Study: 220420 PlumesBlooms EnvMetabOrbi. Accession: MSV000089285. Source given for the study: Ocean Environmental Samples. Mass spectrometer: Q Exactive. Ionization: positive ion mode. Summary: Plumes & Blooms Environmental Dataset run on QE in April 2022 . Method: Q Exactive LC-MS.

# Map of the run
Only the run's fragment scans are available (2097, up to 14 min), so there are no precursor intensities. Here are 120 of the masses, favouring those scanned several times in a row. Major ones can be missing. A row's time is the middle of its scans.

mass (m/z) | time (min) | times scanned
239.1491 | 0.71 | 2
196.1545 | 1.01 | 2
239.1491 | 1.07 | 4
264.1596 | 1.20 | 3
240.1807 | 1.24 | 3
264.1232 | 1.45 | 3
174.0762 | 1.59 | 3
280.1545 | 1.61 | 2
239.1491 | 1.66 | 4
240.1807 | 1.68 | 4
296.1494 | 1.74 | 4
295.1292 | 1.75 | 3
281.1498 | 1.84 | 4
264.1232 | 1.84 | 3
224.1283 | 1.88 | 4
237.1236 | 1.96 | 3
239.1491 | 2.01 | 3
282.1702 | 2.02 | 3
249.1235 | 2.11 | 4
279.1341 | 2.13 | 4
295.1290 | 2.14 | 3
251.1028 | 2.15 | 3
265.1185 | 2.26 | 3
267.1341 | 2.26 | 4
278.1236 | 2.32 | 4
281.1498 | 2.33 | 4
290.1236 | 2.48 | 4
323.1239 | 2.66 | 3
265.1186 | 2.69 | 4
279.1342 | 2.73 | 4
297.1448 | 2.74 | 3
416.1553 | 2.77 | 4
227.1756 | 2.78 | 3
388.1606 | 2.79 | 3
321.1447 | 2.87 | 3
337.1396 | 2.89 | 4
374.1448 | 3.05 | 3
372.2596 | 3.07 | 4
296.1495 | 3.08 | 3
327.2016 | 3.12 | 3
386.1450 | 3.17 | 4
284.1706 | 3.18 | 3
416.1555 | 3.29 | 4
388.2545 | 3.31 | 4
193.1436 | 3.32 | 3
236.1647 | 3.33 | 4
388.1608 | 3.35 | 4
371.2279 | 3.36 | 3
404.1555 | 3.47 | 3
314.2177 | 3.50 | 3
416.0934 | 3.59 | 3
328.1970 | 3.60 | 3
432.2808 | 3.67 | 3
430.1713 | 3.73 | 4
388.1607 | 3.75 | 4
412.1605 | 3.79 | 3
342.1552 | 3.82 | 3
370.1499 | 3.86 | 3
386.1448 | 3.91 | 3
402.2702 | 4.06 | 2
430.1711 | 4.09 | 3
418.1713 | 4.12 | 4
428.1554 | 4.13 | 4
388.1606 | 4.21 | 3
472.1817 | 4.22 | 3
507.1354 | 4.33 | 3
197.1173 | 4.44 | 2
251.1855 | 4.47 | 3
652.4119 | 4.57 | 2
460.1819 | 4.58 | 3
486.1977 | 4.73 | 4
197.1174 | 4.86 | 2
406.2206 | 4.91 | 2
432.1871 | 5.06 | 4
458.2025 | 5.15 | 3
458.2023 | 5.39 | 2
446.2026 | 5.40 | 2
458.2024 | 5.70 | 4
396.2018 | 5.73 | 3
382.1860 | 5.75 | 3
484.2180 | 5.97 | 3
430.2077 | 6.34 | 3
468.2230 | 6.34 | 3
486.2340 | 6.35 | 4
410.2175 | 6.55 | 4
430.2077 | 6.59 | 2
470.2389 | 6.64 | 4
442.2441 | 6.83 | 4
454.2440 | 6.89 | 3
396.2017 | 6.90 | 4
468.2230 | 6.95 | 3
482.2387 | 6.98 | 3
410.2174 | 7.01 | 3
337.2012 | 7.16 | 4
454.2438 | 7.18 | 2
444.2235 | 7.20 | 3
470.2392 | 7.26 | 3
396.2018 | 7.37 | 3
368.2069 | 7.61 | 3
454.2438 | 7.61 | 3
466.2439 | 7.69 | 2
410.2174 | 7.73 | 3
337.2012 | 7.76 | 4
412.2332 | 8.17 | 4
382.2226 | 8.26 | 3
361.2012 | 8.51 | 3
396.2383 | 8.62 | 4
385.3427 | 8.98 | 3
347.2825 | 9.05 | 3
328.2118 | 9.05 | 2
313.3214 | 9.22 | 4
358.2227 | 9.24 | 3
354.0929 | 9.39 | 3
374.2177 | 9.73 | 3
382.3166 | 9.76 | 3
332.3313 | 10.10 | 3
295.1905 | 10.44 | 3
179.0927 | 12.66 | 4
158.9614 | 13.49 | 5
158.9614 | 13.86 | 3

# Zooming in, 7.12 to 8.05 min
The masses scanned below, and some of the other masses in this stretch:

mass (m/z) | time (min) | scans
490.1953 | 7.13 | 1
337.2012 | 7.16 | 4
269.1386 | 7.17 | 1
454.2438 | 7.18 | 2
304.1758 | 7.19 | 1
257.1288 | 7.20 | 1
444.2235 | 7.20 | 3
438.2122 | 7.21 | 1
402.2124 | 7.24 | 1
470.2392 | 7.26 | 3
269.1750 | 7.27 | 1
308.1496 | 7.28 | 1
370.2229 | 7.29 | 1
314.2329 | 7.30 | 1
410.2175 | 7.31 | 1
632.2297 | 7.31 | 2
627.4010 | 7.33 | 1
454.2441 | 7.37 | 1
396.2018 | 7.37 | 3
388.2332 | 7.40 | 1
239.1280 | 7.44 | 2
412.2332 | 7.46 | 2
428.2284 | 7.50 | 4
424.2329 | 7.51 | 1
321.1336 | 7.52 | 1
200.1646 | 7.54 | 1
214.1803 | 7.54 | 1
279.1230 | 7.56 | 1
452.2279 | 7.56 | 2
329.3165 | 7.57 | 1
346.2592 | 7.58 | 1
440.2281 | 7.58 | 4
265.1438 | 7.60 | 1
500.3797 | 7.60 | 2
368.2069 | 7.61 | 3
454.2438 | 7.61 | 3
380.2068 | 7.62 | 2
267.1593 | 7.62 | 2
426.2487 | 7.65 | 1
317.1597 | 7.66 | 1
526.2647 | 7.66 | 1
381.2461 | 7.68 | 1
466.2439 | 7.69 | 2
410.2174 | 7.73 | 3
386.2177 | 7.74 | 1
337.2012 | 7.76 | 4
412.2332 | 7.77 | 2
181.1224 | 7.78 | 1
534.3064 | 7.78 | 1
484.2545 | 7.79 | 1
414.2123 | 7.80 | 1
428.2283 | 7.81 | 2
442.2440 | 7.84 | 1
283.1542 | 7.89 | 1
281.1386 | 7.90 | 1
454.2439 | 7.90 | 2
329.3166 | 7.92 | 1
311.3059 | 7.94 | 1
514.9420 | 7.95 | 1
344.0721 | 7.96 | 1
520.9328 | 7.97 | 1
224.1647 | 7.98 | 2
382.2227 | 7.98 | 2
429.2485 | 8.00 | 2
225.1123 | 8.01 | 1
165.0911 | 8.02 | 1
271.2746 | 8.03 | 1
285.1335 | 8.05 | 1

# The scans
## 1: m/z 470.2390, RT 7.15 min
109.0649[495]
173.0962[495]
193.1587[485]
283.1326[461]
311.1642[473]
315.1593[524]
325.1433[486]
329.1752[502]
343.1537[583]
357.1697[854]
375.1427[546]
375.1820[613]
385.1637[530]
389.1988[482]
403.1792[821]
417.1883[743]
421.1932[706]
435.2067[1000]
Ion C23H36NO9+, likely [M+NH4]+ of C23H32O9; structure open.
Peak formulas, by exact mass:
109.0649 C7H9O+
173.0962 C12H13O+
193.1587 C13H21O+
311.1642 C20H23O3+
325.1433 C20H21O4+
329.1752 C20H25O4+
343.1537 C20H23O5+
357.1697 C21H25O5+

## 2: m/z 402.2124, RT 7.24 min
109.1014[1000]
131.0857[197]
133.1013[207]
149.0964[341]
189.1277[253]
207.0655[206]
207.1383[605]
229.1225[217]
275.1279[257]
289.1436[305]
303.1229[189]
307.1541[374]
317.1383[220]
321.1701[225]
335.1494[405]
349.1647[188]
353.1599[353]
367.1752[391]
Ion C19H32NO8+, likely [M+NH4]+ of C19H28O8; structure open.
Peak formulas, by exact mass:
109.1014 C8H13+
131.0857 C10H11+
133.1013 C10H13+
149.0964 C10H13O+
189.1277 C13H17O+
207.0655 C11H11O4+
207.1383 C13H19O2+ (C6H13NO6 lost)
275.1279 C16H19O4+
289.1436 C17H21O4+
303.1229 C17H19O5+
307.1541 C17H23O5+
317.1383 C18H21O5+
321.1701 C18H25O5+
335.1494 C18H23O6+
349.1647 C19H25O6+ (2 H2O + NH3 lost)
353.1599 C18H25O7+
367.1752 C19H27O7+ (H2O + NH3 lost)
Possible structures for C19H28O8 [M+NH4]+ (probability):
Artesunate, CC1CCC2C(C)C(OC(=O)CCC(=O)O)OC3OC4(C)CCC1C32OO4: 0.14
COC(=O)CC1OC2CC3OC4CC(=O)OC4CCC3OC2(C)CC1(C)O: 0.06
none of these: 0.80

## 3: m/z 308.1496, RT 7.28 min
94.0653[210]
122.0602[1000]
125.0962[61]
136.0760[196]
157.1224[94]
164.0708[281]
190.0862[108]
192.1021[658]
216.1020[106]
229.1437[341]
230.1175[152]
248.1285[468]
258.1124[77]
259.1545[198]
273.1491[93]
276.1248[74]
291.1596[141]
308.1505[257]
Ion formula C16H22NO5+; adduct and structure open.
Peak formulas, by exact mass:
94.0653 C6H8N+
122.0602 C7H8NO+ (C9H14O4 lost)
125.0962 C8H13O+ (C8H9NO4 lost)
136.0760 C8H10NO+ (C8H12O4 lost)
157.1224 C9H17O2+ (C7H5NO3 lost)
164.0708 C9H10NO2+ (C7H12O3 lost)
190.0862 C11H12NO2+ (C5H10O3 lost)
192.1021 C11H14NO2+ (C5H8O3 lost)
216.1020 C13H14NO2+ (C3H8O3 lost)
230.1175 C14H16NO2+ (C2H6O3 lost)
248.1285 C14H18NO3+ (C2H4O2 lost)
258.1124 C15H16NO3+
308.1505 precursor

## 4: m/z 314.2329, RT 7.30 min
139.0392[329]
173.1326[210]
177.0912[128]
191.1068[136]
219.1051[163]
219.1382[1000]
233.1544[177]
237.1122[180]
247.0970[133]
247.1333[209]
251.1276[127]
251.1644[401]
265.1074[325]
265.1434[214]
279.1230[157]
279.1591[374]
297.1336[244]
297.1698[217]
Ion C17H32NO4+, likely [M+NH4]+ of C17H28O4; structure open. Some main peaks are unassigned, so the spectrum may be mixed.

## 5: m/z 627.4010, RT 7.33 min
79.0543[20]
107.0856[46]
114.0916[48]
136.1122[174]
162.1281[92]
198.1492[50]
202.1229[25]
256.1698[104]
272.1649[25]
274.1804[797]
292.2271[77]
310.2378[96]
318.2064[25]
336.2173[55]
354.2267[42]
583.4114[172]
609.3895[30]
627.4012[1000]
Ion C36H55N2O7+, likely [M+H]+ of C36H54N2O7; structure open.
Peak formulas, by exact mass:
107.0856 C8H11+
114.0916 C6H12NO+
136.1122 C9H14N+
162.1281 C11H16N+
198.1492 C11H20NO2+
256.1698 C17H22NO+
274.1804 C17H24NO2+
292.2271 C18H30NO2+
310.2378 C18H32NO3+
336.2173 C19H30NO4+
583.4114 C35H55N2O5+ (CO2 lost)
627.4012 precursor

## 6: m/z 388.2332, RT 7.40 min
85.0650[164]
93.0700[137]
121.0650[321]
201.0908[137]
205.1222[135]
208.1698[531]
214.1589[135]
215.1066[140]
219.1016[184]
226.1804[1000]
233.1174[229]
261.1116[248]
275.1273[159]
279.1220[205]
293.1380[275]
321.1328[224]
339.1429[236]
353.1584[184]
Best ion formula, uncertain: C19H34NO7+.
Peak formulas, by exact mass:
85.0650 C5H9O+
93.0700 C7H9+
121.0650 C8H9O+
201.0908 C13H13O2+
205.1222 C13H17O2+
208.1698 C13H22NO+ (C6H12O6 lost)
226.1804 C13H24NO2+ (C6H10O5 lost)
275.1273 C16H19O4+
293.1380 C16H21O5+

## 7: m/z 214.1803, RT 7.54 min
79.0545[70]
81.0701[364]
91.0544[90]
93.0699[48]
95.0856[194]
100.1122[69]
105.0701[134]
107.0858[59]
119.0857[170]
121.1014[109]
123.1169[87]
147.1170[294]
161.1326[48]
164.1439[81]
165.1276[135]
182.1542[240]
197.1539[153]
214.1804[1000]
Ion formula C12H24NO2+; adduct and structure open.
Peak formulas, by exact mass:
79.0545 C6H7+
81.0701 C6H9+ (C6H15NO2 lost)
91.0544 C7H7+
93.0699 C7H9+
95.0856 C7H11+ (C5H13NO2 lost)
100.1122 C6H14N+ (C6H10O2 lost)
105.0701 C8H9+
107.0858 C8H11+
119.0857 C9H11+
121.1014 C9H13+
123.1169 C9H15+ (C3H9NO2 lost)
147.1170 C11H15+
161.1326 C12H17+ (2 H2O + NH3 lost)
164.1439 C11H18N+
165.1276 C11H17O+
182.1542 C11H20NO+ (CH4O lost)
197.1539 C12H21O2+ (NH3 lost)
214.1804 precursor

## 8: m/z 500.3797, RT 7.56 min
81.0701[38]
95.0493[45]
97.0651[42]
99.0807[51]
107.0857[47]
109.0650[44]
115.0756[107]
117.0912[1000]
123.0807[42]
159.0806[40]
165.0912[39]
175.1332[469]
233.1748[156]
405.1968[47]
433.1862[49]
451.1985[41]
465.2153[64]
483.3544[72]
Likely PPG (8), CC(O)COC(C)COC(C)COC(C)COC(C)COC(C)COC(C)COC(C)CO or a close isomer (C24H50O9, [M+NH4]+). Class: Organooxygen compounds.
Peak formulas, by exact mass:
95.0493 C6H7O+
97.0651 C6H9O+
99.0807 C6H11O+
107.0857 C8H11+
109.0650 C7H9O+
115.0756 C6H11O2+
117.0912 C6H13O2+
123.0807 C8H11O+
175.1332 C9H19O3+
233.1748 C12H25O4+
483.3544 C24H51O9+ (NH3 lost)
Possible structures for C24H50O9 [M+NH4]+ (probability):
PPG (8), CC(O)COC(C)COC(C)COC(C)COC(C)COC(C)COC(C)COC(C)CO: 0.22
none of these: 0.78

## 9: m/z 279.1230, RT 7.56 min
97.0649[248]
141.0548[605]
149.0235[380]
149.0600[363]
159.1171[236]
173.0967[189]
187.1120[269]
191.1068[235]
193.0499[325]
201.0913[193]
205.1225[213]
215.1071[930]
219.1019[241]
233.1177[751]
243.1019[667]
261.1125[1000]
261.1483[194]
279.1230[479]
Ion formula C15H19O5+; adduct and structure open.
Peak formulas, by exact mass:
97.0649 C6H9O+ (C9H10O4 lost)
141.0548 C7H9O3+ (C8H10O2 lost)
149.0235 C8H5O3+ (C7H14O2 lost)
149.0600 C9H9O2+ (C6H10O3 lost)
159.1171 C12H15+ (C3H4O5 lost)
173.0967 C12H13O+ (C3H6O4 lost)
187.1120 C13H15O+ (C2H4O4 lost)
191.1068 C12H15O2+ (C3H4O3 lost)
193.0499 C10H9O4+ (C5H10O lost)
201.0913 C13H13O2+ (C2H6O3 lost)
205.1225 C13H17O2+ (C2H2O3 lost)
215.1071 C14H15O2+ (CH2O2 + H2O lost)
219.1019 C13H15O3+ (C2H4O2 lost)
233.1177 C14H17O3+ (CH2O2 lost)
243.1019 C15H15O3+ (2 H2O lost)
261.1125 C15H17O4+ (H2O lost)
279.1230 precursor

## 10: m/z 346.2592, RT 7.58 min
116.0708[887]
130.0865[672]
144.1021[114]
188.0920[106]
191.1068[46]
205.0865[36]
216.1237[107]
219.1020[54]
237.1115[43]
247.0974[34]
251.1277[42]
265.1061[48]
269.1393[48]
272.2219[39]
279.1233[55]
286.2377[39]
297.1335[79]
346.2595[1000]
Best ion formula, uncertain: C18H36NO5+.
Peak formulas, by exact mass:
116.0708 C5H10NO2+
130.0865 C6H12NO2+
144.1021 C7H14NO2+
188.0920 C8H14NO4+ (C10H22O lost)
216.1237 C10H18NO4+ (C8H18O lost)
272.2219 C15H30NO3+ (C3H6O2 lost)
286.2377 C16H32NO3+ (C2H4O2 lost)
346.2595 precursor

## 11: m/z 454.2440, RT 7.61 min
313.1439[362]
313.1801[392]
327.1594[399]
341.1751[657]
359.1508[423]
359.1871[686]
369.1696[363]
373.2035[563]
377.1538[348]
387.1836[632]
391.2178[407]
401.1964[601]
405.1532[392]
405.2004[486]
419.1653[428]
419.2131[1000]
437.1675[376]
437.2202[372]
Ion C23H36NO8+, likely [M+NH4]+ of C23H32O8; structure open.

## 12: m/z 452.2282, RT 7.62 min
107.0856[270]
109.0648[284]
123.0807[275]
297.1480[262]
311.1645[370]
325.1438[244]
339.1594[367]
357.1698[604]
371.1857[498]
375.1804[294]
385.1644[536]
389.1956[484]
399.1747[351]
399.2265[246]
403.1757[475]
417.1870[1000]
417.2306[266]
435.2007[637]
Ion formula C23H34NO8+; adduct and structure open.
Peak formulas, by exact mass:
107.0856 C8H11+
109.0648 C7H9O+
123.0807 C8H11O+
311.1645 C20H23O3+
325.1438 C20H21O4+
339.1594 C21H23O4+
357.1698 C21H25O5+
371.1857 C22H27O5+
375.1804 C21H27O6+ (C2H7NO2 lost)
385.1644 C22H25O6+
389.1956 C22H29O6+ (CH5NO2 lost)
399.2265 C20H33NO7+•
403.1757 C22H27O7+
435.2007 C23H31O8+ (NH3 lost)

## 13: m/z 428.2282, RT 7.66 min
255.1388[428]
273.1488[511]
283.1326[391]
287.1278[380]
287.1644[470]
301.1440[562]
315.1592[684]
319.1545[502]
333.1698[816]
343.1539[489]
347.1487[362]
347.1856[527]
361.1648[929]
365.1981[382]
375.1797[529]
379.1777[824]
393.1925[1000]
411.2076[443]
Ion C21H34NO8+, likely [M+NH4]+ of C21H30O8; structure open.
Peak formulas, by exact mass:
283.1326 C18H19O3+
287.1644 C18H23O3+
301.1440 C18H21O4+
315.1592 C19H23O4+
319.1545 C18H23O5+
333.1698 C19H25O5+
343.1539 C20H23O5+
347.1487 C19H23O6+
347.1856 C20H27O5+
361.1648 C20H25O6+
375.1797 C21H27O6+ (2 H2O + NH3 lost)

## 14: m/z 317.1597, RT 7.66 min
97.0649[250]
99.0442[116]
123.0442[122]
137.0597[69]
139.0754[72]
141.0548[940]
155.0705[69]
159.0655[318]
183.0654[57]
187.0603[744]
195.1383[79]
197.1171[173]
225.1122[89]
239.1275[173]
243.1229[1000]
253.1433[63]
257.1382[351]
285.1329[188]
Ion C15H25O7+, likely [M+H]+ of C15H24O7; structure open.
Peak formulas, by exact mass:
97.0649 C6H9O+
99.0442 C5H7O2+
123.0442 C7H7O2+ (C8H18O5 lost)
137.0597 C8H9O2+ (C7H16O5 lost)
139.0754 C8H11O2+ (C7H14O5 lost)
141.0548 C7H9O3+ (C8H16O4 lost)
155.0705 C8H11O3+ (C7H14O4 lost)
159.0655 C7H11O4+ (C8H14O3 lost)
183.0654 C9H11O4+ (C6H14O3 lost)
187.0603 C8H11O5+ (C7H14O2 lost)
195.1383 C12H19O2+ (C3H6O5 lost)
197.1171 C11H17O3+ (C4H8O4 lost)
225.1122 C12H17O4+ (C3H8O3 lost)
239.1275 C13H19O4+ (C2H6O3 lost)
243.1229 C12H19O5+ (C3H6O2 lost)
253.1433 C14H21O4+ (CH2O2 + H2O lost)
257.1382 C13H21O5+ (C2H4O2 lost)
285.1329 C14H21O6+ (CH4O lost)

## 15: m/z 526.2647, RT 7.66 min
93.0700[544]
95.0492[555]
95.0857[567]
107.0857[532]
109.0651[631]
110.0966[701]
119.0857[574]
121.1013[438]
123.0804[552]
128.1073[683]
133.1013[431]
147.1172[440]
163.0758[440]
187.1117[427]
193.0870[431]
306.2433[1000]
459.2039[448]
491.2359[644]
Best ion formula, uncertain: C26H40NO10+.
Peak formulas, by exact mass:
93.0700 C7H9+
95.0492 C6H7O+
95.0857 C7H11+
107.0857 C8H11+
109.0651 C7H9O+
119.0857 C9H11+
121.1013 C9H13+
123.0804 C8H11O+
133.1013 C10H13+
147.1172 C11H15+
163.0758 C10H11O2+
187.1117 C13H15O+
193.0870 C11H13O3+
306.2433 C19H32NO2+

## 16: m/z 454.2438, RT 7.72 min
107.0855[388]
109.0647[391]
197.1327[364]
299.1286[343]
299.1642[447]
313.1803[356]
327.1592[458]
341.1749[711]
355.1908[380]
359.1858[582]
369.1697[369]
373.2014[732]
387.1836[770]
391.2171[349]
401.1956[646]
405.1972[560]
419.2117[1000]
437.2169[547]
Ion C23H36NO8+, likely [M+NH4]+ of C23H32O8; structure open. Class: Prenol lipids.
Peak formulas, by exact mass:
107.0855 C8H11+
109.0647 C7H9O+
197.1327 C15H17+
313.1803 C20H25O3+
327.1592 C20H23O4+
341.1749 C21H25O4+
355.1908 C22H27O4+
359.1858 C21H27O5+
369.1697 C22H25O5+
373.2014 C22H29O5+
401.1956 C23H29O6+ (2 H2O + NH3 lost)
437.2169 C23H33O8+ (NH3 lost)

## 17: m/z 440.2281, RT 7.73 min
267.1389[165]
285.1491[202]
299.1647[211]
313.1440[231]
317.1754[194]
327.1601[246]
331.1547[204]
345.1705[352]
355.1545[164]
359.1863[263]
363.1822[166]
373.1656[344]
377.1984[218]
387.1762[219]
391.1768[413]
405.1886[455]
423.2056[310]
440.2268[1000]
Ion formula C22H34NO8+; adduct and structure open.
Peak formulas, by exact mass:
299.1647 C19H23O3+
313.1440 C19H21O4+
317.1754 C19H25O4+ (C3H9NO4 lost)
327.1601 C20H23O4+
331.1547 C19H23O5+
345.1705 C20H25O5+
355.1545 C21H23O5+
359.1863 C21H27O5+
373.1656 C21H25O6+
391.1768 C21H27O7+
440.2268 precursor

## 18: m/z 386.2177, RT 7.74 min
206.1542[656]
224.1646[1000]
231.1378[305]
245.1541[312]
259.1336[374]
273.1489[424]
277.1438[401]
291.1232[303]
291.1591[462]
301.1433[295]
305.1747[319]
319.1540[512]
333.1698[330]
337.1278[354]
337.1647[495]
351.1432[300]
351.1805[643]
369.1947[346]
Ion formula C19H32NO7+; adduct and structure open.
Peak formulas, by exact mass:
206.1542 C13H20NO+ (C6H12O6 lost)
224.1646 C13H22NO2+ (C6H10O5 lost)
245.1541 C16H21O2+
259.1336 C16H19O3+
273.1489 C17H21O3+
277.1438 C16H21O4+
291.1232 C16H19O5+
291.1591 C17H23O4+
301.1433 C18H21O4+
305.1747 C18H25O4+
319.1540 C18H23O5+
333.1698 C19H25O5+ (2 H2O + NH3 lost)
337.1647 C18H25O6+
351.1805 C19H27O6+ (H2O + NH3 lost)

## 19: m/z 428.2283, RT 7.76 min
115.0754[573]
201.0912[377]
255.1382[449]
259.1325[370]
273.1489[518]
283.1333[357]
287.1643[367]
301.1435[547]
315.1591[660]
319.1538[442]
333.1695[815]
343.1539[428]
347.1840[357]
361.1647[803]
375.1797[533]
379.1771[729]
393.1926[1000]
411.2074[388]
Ion C21H34NO8+, likely [M+NH4]+ of C21H30O8; structure open.
Peak formulas, by exact mass:
115.0754 C6H11O2+
201.0912 C13H13O2+
283.1333 C18H19O3+
287.1643 C18H23O3+
301.1435 C18H21O4+
315.1591 C19H23O4+
319.1538 C18H23O5+
333.1695 C19H25O5+
343.1539 C20H23O5+
361.1647 C20H25O6+
375.1797 C21H27O6+ (2 H2O + NH3 lost)

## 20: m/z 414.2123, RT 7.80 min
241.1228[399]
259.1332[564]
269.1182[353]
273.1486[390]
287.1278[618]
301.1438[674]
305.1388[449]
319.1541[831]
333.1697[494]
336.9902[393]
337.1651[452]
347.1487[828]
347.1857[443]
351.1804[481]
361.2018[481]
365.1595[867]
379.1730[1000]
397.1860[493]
Ion C20H32NO8+, likely [M+NH4]+ of C20H28O8; structure open.
Peak formulas, by exact mass:
269.1182 C17H17O3+
273.1486 C17H21O3+
287.1278 C17H19O4+
301.1438 C18H21O4+
305.1388 C17H21O5+
319.1541 C18H23O5+
333.1697 C19H25O5+
337.1651 C18H25O6+ (C2H7NO2 lost)
347.1487 C19H23O6+
351.1804 C19H27O6+ (CH5NO2 lost)
365.1595 C19H25O7+
397.1860 C20H29O8+ (NH3 lost)

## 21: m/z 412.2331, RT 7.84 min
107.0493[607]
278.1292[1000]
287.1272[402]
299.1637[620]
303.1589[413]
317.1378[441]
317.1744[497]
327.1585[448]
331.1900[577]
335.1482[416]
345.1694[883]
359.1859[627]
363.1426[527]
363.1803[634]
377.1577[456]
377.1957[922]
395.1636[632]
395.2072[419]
Ion C21H34NO7+, likely [M+NH4]+ of C21H30O7; structure open.
Peak formulas, by exact mass:
107.0493 C7H7O+
299.1637 C19H23O3+
303.1589 C18H23O4+
317.1378 C18H21O5+
317.1744 C19H25O4+
327.1585 C20H23O4+
331.1900 C20H27O4+
345.1694 C20H25O5+
359.1859 C21H27O5+ (2 H2O + NH3 lost)
363.1803 C20H27O6+
377.1957 C21H29O6+ (H2O + NH3 lost)
395.2072 C21H31O7+ (NH3 lost)

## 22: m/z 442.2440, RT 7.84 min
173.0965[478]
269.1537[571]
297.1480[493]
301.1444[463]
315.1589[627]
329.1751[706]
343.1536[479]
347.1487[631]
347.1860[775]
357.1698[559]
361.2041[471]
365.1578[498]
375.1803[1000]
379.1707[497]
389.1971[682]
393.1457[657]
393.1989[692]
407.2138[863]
Ion C22H36NO8+, likely [M+NH4]+ of C22H32O8; structure open.
Peak formulas, by exact mass:
173.0965 C12H13O+
297.1480 C19H21O3+
315.1589 C19H23O4+
329.1751 C20H25O4+
343.1536 C20H23O5+
347.1487 C19H23O6+
347.1860 C20H27O5+
357.1698 C21H25O5+
375.1803 C21H27O6+
389.1971 C22H29O6+ (2 H2O + NH3 lost)

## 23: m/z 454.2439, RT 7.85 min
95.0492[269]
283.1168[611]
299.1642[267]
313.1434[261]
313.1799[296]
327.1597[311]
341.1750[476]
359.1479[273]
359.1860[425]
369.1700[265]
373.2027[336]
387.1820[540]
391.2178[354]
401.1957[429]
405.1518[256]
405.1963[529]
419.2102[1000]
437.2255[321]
Ion C23H36NO8+, likely [M+NH4]+ of C23H32O8; structure open.
Peak formulas, by exact mass:
95.0492 C6H7O+
313.1799 C20H25O3+
327.1597 C20H23O4+
341.1750 C21H25O4+
359.1860 C21H27O5+
369.1700 C22H25O5+
401.1957 C23H29O6+ (2 H2O + NH3 lost)

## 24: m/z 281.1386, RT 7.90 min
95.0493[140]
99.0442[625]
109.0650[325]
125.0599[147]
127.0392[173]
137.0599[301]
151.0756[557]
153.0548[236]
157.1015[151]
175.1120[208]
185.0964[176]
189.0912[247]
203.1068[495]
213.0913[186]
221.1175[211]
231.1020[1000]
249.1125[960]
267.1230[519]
Ion C15H21O5+, likely [M+H]+ of C15H20O5; structure open.
Peak formulas, by exact mass:
95.0493 C6H7O+ (C9H14O4 lost)
99.0442 C5H7O2+ (C10H14O3 lost)
109.0650 C7H9O+ (C8H12O4 lost)
125.0599 C7H9O2+ (C8H12O3 lost)
127.0392 C6H7O3+ (C9H14O2 lost)
137.0599 C8H9O2+ (C7H12O3 lost)
151.0756 C9H11O2+ (C6H10O3 lost)
153.0548 C8H9O3+ (C7H12O2 lost)
157.1015 C12H13+ (C3H8O5 lost)
175.1120 C12H15O+ (C3H6O4 lost)
185.0964 C13H13O+
189.0912 C12H13O2+ (C3H8O3 lost)
203.1068 C13H15O2+ (C2H6O3 lost)
213.0913 C14H13O2+
221.1175 C13H17O3+ (C2H4O2 lost)
231.1020 C14H15O3+
249.1125 C14H17O4+ (CH4O lost)
267.1230 C14H19O5+ (CH2 lost)

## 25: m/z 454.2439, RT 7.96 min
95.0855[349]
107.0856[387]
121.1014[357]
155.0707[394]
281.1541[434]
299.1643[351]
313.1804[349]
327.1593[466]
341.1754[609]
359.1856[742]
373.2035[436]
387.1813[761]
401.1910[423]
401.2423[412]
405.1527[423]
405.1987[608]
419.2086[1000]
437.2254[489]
Ion formula C23H36NO8+; adduct and structure open. Class: Prenol lipids.
Peak formulas, by exact mass:
95.0855 C7H11+
107.0856 C8H11+
121.1014 C9H13+
155.0707 C8H11O3+
313.1804 C20H25O3+
327.1593 C20H23O4+
341.1754 C21H25O4+
359.1856 C21H27O5+
387.1813 C22H27O6+
401.2423 C20H35NO7+•

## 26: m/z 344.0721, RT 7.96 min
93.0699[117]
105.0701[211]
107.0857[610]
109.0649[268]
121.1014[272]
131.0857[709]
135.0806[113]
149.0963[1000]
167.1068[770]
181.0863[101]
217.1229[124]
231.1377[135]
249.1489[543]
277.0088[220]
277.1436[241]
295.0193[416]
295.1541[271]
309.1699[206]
Low-mass fragments fit 135.0806 C9H11O+, 131.0857 C10H11+, 121.1014 C9H13+, 109.0649 C7H9O+, 107.0857 C8H11+, 105.0701 C8H9+, 93.0699 C7H9+. Tentative formulas, best first: C8H20NNaO10P+, score 0.09. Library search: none.

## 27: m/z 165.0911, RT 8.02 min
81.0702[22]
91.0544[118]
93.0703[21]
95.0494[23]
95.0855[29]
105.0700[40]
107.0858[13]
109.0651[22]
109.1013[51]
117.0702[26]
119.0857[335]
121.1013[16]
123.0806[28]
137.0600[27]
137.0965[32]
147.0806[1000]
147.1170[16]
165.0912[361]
Ion formula C10H13O2+; adduct and structure open.
Peak formulas, by exact mass:
91.0544 C7H7+ (C3H6O2 lost)
105.0700 C8H9+ (C2H4O2 lost)
109.1013 C8H13+ (C2O2 lost)
119.0857 C9H11+ (CH2O2 lost)
147.0806 C10H11O+ (H2O lost)
165.0912 precursor

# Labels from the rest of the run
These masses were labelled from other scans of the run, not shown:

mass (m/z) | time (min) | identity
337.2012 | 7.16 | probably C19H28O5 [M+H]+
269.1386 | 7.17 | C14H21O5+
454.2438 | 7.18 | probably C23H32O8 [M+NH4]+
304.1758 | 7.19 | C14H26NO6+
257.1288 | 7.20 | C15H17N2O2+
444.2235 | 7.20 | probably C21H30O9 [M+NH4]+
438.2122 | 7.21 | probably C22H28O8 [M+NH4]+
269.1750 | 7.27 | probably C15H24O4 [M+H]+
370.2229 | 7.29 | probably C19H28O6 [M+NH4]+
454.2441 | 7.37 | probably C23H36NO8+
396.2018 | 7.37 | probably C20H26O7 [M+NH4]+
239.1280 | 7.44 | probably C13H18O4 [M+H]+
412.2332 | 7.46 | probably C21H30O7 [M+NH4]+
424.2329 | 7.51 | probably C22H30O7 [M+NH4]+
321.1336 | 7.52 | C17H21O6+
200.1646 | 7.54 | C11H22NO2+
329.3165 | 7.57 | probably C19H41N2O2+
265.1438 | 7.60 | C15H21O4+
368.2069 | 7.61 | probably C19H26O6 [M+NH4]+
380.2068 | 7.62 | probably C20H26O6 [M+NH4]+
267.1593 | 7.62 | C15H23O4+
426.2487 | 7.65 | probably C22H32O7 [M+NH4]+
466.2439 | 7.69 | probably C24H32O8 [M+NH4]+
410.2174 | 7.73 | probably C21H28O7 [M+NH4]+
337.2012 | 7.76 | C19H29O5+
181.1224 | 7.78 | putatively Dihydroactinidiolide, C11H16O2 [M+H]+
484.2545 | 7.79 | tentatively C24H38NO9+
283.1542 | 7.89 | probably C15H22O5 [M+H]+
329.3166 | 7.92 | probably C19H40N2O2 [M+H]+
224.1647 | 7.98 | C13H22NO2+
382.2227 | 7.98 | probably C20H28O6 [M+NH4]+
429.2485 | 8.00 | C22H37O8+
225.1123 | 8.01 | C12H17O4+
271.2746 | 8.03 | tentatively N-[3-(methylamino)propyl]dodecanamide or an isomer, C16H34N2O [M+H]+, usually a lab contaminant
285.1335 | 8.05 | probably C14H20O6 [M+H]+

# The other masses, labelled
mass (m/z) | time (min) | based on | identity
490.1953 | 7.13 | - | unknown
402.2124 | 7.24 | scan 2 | probably C19H28O8 [M+NH4]+
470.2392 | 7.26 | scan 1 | probably C23H32O9 [M+NH4]+
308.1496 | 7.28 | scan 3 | C16H22NO5+
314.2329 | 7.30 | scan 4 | probably C17H28O4 [M+NH4]+ (the spectrum may be mixed)
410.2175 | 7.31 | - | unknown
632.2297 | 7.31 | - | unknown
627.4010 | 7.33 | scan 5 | probably C36H54N2O7 [M+H]+
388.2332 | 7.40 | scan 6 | tentatively C19H34NO7+
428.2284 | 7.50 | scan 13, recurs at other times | probably C21H30O8 [M+NH4]+ (perhaps background, or a peak's tail)
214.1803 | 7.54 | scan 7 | C12H24NO2+
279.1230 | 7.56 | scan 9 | C15H19O5+
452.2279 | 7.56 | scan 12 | C23H34NO8+
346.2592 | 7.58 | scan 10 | tentatively C18H36NO5+
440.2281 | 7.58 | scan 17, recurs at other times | C22H34NO8+ (perhaps background, or a peak's tail)
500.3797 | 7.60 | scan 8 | likely PPG (8) or an isomer, C24H50O9 [M+NH4]+, usually a lab contaminant
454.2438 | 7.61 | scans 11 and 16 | probably C23H32O8 [M+NH4]+
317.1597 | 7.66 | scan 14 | probably C15H24O7 [M+H]+
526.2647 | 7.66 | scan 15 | tentatively C26H40NO10+
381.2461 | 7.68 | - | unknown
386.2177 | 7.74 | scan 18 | C19H32NO7+
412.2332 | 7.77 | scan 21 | probably C21H30O7 [M+NH4]+
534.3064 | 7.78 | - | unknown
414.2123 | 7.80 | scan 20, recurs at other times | probably C20H28O8 [M+NH4]+ (perhaps background, or a peak's tail)
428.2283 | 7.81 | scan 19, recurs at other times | probably C21H30O8 [M+NH4]+ (perhaps background, or a peak's tail)
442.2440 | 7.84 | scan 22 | probably C22H32O8 [M+NH4]+
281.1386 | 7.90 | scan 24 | probably C15H20O5 [M+H]+
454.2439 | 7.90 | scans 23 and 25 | probably C23H32O8 [M+NH4]+
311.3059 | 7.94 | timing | probably [M+H-H2O]+ of the molecule that gives 329.3166 (C19H40N2O2)
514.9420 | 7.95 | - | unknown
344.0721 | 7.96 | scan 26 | unknown
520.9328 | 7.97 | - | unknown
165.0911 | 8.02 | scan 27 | C10H13O2+

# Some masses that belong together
- At 7.92 min, 2 masses probably come from one molecule, C19H40N2O2: 329.3166 [M+H]+ and 311.3059 [M+H-H2O]+.